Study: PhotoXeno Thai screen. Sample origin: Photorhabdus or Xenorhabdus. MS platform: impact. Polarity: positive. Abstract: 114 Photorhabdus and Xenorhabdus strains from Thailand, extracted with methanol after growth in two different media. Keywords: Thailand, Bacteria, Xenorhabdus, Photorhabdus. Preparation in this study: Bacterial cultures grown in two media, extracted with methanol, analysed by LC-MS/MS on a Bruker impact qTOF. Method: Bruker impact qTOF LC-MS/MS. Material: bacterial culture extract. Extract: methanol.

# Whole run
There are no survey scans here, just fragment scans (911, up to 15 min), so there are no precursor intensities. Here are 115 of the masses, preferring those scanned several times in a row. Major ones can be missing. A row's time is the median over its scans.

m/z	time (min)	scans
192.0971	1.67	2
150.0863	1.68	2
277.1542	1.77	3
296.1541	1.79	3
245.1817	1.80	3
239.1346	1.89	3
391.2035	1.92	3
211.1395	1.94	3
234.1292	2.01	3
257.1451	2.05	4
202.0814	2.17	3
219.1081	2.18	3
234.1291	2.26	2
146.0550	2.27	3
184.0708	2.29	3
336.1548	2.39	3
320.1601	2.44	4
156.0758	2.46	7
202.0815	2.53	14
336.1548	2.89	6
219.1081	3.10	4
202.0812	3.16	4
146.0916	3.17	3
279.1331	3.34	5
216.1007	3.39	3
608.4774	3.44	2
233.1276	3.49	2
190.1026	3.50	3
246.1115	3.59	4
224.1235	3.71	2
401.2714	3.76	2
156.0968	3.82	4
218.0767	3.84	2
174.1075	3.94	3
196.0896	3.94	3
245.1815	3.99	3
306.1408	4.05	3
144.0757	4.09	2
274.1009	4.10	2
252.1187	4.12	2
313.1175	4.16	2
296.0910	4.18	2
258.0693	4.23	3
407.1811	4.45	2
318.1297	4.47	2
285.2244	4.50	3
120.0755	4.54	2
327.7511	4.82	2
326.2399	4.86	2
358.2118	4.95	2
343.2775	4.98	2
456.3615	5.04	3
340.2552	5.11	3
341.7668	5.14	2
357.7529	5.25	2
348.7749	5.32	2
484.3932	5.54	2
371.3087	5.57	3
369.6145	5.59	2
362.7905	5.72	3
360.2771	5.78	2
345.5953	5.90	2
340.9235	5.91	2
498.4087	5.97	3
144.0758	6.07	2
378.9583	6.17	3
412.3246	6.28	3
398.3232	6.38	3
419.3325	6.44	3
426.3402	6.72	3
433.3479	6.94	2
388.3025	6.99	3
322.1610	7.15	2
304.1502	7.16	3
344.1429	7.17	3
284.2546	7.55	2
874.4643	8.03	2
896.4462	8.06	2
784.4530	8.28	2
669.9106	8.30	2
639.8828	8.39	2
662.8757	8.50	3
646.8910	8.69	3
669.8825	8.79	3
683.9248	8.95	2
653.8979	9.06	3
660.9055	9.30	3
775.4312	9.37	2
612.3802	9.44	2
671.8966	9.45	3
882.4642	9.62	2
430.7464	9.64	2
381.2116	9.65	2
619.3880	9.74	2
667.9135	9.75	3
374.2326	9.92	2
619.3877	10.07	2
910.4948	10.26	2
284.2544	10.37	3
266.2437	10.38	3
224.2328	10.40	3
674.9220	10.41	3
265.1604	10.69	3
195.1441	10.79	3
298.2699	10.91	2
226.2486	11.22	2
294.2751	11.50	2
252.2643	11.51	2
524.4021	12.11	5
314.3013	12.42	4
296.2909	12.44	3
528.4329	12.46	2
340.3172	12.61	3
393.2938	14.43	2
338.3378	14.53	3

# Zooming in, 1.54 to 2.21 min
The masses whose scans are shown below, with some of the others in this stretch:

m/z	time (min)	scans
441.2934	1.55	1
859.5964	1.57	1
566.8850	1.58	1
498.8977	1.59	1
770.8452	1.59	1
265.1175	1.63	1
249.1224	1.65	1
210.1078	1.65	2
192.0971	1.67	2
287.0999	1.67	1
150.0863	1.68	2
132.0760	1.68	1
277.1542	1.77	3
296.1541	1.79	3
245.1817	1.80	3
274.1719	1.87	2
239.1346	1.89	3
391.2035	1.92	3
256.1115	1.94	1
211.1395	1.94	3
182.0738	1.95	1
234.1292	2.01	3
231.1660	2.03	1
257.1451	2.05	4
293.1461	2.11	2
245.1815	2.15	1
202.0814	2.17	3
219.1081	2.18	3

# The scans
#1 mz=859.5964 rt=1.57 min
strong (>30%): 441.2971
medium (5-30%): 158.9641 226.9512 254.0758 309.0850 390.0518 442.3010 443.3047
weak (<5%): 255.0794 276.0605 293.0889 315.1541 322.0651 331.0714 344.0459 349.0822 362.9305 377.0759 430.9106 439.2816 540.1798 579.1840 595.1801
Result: Composition C52H84NaO8+; not identified further. Likely class: Benzene and substituted derivatives.
Structure candidates for C26H42O4 [2M+Na]+, most likely first: Diisononyl phthalate, CC(C)CCCCCCOC(=O)c1ccccc1C(=O)OCCCCCCC(C)C 25%; bis(2,4-dimethylheptyl) benzene-1,2-dicarboxylate, CCCC(C)CC(C)COC(=O)c1ccccc1C(=O)OCC(C)CC(C)CCC 10%; Bis(3,5,5-trimethylhexyl) phthalate, CC(CCOC(=O)c1ccccc1C(=O)OCCC(C)CC(C)(C)C)CC(C)(C)C 8%; Dinonyl phthalate, CCCCCCCCCOC(=O)c1ccccc1C(=O)OCCCCCCCCC 6%; bis(2,6-dimethylheptyl) benzene-1,2-dicarboxylate, CC(C)CCCC(C)COC(=O)c1ccccc1C(=O)OCC(C)CCCC(C)C 4%; something else 47%

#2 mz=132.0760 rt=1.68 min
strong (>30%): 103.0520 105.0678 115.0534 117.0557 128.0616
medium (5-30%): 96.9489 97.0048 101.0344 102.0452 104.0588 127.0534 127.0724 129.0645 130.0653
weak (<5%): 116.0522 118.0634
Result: Tentative composition C4H10N3O2+. Much of the strong signal is not assigned to this ion.

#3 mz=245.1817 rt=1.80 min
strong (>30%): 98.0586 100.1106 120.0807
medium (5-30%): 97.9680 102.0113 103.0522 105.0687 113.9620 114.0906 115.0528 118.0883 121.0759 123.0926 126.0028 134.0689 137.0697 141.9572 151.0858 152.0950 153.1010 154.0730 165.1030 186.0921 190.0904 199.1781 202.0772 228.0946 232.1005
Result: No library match. Tentative formulas, best first: C12H25N2O3+, score 0.29. Small ions: 100.1106 C6H14N+.

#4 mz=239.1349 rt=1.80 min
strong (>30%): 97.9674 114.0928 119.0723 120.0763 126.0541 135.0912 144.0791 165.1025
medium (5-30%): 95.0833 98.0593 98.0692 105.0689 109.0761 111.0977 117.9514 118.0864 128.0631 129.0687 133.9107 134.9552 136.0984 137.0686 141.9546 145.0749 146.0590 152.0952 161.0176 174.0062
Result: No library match. No confident formula. Small ions: 118.0864 C5H12NO2+, 109.0761 C6H9N2+.

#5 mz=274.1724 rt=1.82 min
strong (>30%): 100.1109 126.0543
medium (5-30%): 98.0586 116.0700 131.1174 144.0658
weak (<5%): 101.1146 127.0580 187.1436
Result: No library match. Tentative formulas, best first: C12H24N3O4+, score 0.19. Small ions: 116.0700 C5H10NO2+, 100.1109 C6H14N+.

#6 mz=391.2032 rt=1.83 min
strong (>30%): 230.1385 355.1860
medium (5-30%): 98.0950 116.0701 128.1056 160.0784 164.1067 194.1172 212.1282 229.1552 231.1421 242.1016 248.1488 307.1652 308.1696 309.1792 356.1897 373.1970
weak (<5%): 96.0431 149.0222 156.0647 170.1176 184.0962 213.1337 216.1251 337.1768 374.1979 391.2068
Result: C17H31N2O8+; most likely C17H30N2O8 as [M+H]+. No structure assigned. Likely class: Carboxylic acids and derivatives.
Structure candidates for C17H30N2O8 [M+H]+, most likely first: CC(C)CC(NCC(=O)C(O)C(O)C(O)CO)C(=O)N1CCCC1C(=O)O (in silico) 17%; CCC(C)C(NCC(=O)C(O)C(O)C(O)CO)C(=O)N1CCCC1C(=O)O (in silico) 3%; something else 80%
Peak formulas, by exact mass: 98.0950: C6H12N+; 116.0701: C5H10NO2+; 128.1056: C7H14NO+; 164.1067: C10H14NO+; 194.1172: C11H16NO2+; 212.1282: C11H18NO3+; 229.1552: C11H21N2O3+; 230.1385: C11H20NO4+; 242.1016: C11H16NO5+; 248.1488: C11H22NO5+; 307.1652: C16H23N2O4+; 309.1792: C16H25N2O4+; 337.1768: C17H25N2O5+ loss of 3 H2O; 355.1860: C17H27N2O6+ loss of 2 H2O; 373.1970: C17H29N2O7+ loss of H2O; 391.2068: precursor

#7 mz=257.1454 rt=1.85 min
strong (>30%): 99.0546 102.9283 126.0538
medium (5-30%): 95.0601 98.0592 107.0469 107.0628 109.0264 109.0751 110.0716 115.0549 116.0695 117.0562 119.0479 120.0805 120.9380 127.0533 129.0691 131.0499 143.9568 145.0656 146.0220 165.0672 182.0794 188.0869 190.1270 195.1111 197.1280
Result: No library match. No confident formula. Small ions: 116.0695 C5H10NO2+.

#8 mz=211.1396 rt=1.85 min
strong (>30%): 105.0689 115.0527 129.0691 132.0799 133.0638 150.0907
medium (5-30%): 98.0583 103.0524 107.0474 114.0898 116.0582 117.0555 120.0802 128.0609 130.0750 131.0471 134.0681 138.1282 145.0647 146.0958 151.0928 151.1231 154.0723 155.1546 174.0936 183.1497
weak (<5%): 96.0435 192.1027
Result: C11H19N2O2+; most likely C11H18N2O2 as [M+H]+. No structure assigned.
Peak formulas, by exact mass: 96.0435: C5H6NO+; 98.0583: C5H8NO+; 103.0524: C8H7+; 105.0689: C8H9+; 107.0474: C7H7O+; 114.0898: C6H12NO+ loss of C5H7NO; 115.0527: C9H7+; 120.0802: C8H10N+ loss of C3H9NO2; 129.0691: C10H9+; 132.0799: C9H10N+; 133.0638: C9H9O+; 138.1282: C9H16N+ loss of C2H3NO2; 146.0958: C10H12N+; 150.0907: C9H12NO+ loss of C2H7NO; 151.1231: C9H15N2+ loss of C2H4O2; 155.1546: C9H19N2+ loss of C2O2; 183.1497: C10H19N2O+ loss of CO

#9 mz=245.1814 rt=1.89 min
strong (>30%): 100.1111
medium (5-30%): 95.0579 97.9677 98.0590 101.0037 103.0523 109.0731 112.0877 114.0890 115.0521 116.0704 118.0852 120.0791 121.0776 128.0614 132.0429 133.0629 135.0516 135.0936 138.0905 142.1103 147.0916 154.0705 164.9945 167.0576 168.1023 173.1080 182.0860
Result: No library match. Tentative formulas, best first: C12H25N2O3+, score 0.15.

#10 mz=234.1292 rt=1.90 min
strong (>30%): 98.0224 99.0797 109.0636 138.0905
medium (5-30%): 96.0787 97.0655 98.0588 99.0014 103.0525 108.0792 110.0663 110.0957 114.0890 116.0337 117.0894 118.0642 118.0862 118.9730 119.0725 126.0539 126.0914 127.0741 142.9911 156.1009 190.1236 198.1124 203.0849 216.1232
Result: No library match. No confident formula. Small ions: 118.0862 C5H12NO2+.

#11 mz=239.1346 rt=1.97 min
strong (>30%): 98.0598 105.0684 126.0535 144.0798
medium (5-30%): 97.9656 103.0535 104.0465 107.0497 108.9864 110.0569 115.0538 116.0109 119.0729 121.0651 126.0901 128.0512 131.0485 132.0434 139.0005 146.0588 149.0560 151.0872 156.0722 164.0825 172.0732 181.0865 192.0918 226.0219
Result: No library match. No confident formula.

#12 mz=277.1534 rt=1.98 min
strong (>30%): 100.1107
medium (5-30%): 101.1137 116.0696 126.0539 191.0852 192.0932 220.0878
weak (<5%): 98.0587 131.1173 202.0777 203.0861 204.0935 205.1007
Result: Reads as calcium adduct ion (CaC11H27NO4+).

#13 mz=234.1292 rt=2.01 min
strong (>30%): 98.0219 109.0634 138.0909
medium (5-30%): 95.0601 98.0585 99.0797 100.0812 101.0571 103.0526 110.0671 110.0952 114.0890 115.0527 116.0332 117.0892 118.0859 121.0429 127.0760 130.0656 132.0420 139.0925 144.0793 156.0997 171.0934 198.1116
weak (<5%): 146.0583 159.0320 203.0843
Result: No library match. No confident formula. Small ions: 118.0859 C5H12NO2+.

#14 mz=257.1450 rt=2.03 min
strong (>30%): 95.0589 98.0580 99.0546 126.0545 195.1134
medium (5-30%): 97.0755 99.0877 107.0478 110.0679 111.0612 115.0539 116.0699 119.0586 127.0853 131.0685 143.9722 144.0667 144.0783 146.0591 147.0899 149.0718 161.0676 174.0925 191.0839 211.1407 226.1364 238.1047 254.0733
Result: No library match. Tentative formulas, best first: C12H21N2O4+, score 0.42. Losses from the precursor: CH2O2 to 211.1407. Small ions: 116.0699 C5H10NO2+.

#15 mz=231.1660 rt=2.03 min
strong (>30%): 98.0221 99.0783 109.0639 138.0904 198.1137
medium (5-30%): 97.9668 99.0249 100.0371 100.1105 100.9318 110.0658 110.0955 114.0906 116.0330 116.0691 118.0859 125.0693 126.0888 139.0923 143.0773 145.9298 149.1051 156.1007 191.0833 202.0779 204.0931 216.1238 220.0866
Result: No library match. No confident formula.

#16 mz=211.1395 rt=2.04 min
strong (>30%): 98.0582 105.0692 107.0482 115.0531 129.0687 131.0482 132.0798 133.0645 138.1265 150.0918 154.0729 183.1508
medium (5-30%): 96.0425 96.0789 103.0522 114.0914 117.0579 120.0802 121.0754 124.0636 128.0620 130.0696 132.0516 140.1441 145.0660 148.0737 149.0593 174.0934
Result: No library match. No confident formula. Small ions: 140.1441 C9H18N+.

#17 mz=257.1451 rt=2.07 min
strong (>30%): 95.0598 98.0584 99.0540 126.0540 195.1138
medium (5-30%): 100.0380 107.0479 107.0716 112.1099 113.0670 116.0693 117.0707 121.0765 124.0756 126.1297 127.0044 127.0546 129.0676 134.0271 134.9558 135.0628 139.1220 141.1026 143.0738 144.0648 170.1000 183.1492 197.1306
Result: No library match. Tentative formulas, best first: C12H21N2O4+, score 0.09. Small ions: 116.0693 C5H10NO2+, 112.1099 C7H14N+.

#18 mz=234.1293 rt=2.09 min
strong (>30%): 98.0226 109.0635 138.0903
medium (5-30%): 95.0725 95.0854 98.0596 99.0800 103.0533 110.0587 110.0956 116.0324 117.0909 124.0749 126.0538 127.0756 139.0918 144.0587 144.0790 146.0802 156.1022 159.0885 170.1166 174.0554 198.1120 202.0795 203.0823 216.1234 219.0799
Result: C10H20NO5+; most likely C10H19NO5 as [M+H]+. No structure assigned. This scan alone may not settle the call.
Structure candidates for C10H19NO5 [M+H]+, most likely first: CC(O)C(C)(C)C(O)C(=O)NCCC(=O)O 17%; something else 83%
Peak formulas, by exact mass: 95.0854: C7H11+; 98.0226: C4H4NO2+; 98.0596: C5H8NO+; 99.0800: C6H11O+; 103.0533: C8H7+; 109.0635: C7H9O+; 110.0587: C6H8NO+; 110.0956: C7H12N+; 116.0324: C4H6NO3+; 117.0909: C6H13O2+; 124.0749: C7H10NO+; 126.0538: C6H8NO2+; 127.0756: C7H11O2+; 138.0903: C8H12NO+; 144.0790: C10H10N+; 146.0802: C6H12NO3+ loss of C4H8O2; 156.1022: C8H14NO2+ loss of C2H6O3; 170.1166: C9H16NO2+ loss of CH2O2 + H2O; 198.1120: C10H16NO3+ loss of 2 H2O; 216.1234: C10H18NO4+ loss of H2O

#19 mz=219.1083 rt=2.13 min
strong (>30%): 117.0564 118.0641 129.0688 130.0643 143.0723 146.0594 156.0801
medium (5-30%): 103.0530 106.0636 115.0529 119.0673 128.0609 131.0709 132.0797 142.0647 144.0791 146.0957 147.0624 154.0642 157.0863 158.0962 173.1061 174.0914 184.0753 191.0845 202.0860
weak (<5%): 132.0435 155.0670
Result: C12H15N2O2+; most likely C12H14N2O2 as [M+H]+. No structure assigned.
Peak formulas, by exact mass: 103.0530: C8H7+; 106.0636: C7H8N+; 115.0529: C9H7+; 118.0641: C8H8N+; 129.0688: C10H9+ loss of C2H6N2O2; 130.0643: C9H8N+ loss of C3H7NO2; 132.0435: C8H6NO+ loss of C4H9NO; 132.0797: C9H10N+ loss of C3H5NO2; 142.0647: C10H8N+ loss of C2H7NO2; 144.0791: C10H10N+ loss of C2H5NO2; 146.0594: C9H8NO+ loss of C3H7NO; 146.0957: C10H12N+ loss of C2H3NO2; 154.0642: C11H8N+; 156.0801: C11H10N+ loss of CH5NO2; 158.0962: C11H12N+ loss of CH3NO2; 173.1061: C11H13N2+ loss of CH2O2; 174.0914: C11H12NO+ loss of CH3NO; 184.0753: C12H10NO+ loss of H2O + NH3; 202.0860: C12H12NO2+ loss of NH3

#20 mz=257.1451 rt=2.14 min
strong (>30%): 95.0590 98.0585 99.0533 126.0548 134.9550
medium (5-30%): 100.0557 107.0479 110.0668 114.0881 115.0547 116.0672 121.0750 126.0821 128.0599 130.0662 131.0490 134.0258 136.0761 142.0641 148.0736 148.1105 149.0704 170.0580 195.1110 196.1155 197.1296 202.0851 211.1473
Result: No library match. Tentative formulas, best first: C12H21N2O4+, score 0.09.

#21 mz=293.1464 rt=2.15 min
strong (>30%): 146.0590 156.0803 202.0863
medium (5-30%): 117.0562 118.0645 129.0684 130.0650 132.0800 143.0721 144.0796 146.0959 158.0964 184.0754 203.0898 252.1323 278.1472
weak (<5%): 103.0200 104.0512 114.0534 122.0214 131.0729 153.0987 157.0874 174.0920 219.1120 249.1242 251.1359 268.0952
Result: Tentative composition C15H21N2O4+.
Peak formulas, by exact mass: 118.0645: C8H8N+; 129.0684: C10H9+; 130.0650: C9H8N+; 132.0800: C9H10N+; 144.0796: C10H10N+; 146.0590: C9H8NO+; 146.0959: C10H12N+; 156.0803: C11H10N+; 158.0964: C11H12N+; 174.0920: C11H12NO+; 184.0754: C12H10NO+; 202.0863: C12H12NO2+ loss of C3H9NO2; 251.1359: C13H19N2O3+ loss of C2H2O

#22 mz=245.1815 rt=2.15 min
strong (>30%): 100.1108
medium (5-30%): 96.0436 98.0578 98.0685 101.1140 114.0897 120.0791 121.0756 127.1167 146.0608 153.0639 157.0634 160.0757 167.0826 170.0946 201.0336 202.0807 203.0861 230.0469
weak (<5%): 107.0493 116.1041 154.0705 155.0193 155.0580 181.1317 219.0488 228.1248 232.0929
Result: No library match. Tentative formulas, best first: C12H25N2O3+, score 0.08.

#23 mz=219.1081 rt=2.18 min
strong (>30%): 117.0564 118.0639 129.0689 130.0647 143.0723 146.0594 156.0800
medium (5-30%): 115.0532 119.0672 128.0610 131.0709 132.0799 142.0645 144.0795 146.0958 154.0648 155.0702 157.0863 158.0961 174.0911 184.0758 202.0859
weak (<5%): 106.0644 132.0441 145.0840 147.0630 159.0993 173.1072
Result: C12H15N2O2+; most likely C12H14N2O2 as [M+H]+. No structure assigned.
Peak formulas, by exact mass: 115.0532: C9H7+; 118.0639: C8H8N+; 129.0689: C10H9+ loss of C2H6N2O2; 130.0647: C9H8N+ loss of C3H7NO2; 132.0441: C8H6NO+ loss of C4H9NO; 132.0799: C9H10N+ loss of C3H5NO2; 142.0645: C10H8N+ loss of C2H7NO2; 144.0795: C10H10N+ loss of C2H5NO2; 146.0594: C9H8NO+ loss of C3H7NO; 146.0958: C10H12N+ loss of C2H3NO2; 154.0648: C11H8N+; 156.0800: C11H10N+ loss of CH5NO2; 158.0961: C11H12N+ loss of CH3NO2; 174.0911: C11H12NO+ loss of CH3NO; 184.0758: C12H10NO+ loss of H2O + NH3; 202.0859: C12H12NO2+ loss of NH3

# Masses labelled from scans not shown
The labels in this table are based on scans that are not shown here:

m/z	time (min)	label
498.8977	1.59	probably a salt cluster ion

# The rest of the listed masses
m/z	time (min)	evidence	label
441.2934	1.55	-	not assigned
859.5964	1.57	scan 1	C52H84NaO8+
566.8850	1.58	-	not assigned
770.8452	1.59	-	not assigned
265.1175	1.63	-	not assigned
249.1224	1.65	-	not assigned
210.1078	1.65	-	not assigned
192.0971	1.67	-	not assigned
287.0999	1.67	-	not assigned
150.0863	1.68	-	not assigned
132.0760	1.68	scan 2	tentatively C4H10N3O2+ (the spectrum may be mixed)
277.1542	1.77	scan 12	probably a calcium adduct ion
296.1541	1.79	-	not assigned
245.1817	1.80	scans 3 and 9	not assigned
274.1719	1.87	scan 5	not assigned
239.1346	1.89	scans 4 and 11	not assigned
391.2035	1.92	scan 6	probably C17H30N2O8 [M+H]+
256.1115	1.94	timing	probably [M+Na]+ of the molecule that gives 234.1292 (C10H19NO5)
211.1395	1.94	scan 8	probably C11H18N2O2 [M+H]+
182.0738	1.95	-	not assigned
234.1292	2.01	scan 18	probably C10H19NO5 [M+H]+
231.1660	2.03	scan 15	not assigned
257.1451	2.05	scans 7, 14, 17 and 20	not assigned
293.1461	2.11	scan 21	tentatively C15H21N2O4+
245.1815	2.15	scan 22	not assigned
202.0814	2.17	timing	probably [M+H-NH3]+ of the molecule that gives 219.1081 (C12H14N2O2)
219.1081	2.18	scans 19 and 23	probably C12H14N2O2 [M+H]+

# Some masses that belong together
- At 2.01 min, 2 masses probably come from one molecule, C10H19NO5: 234.1292 [M+H]+ and 256.1115 [M+Na]+.
- At 2.18 min, 2 masses probably come from one molecule, C12H14N2O2: 219.1081 [M+H]+ and 202.0814 [M+H-NH3]+.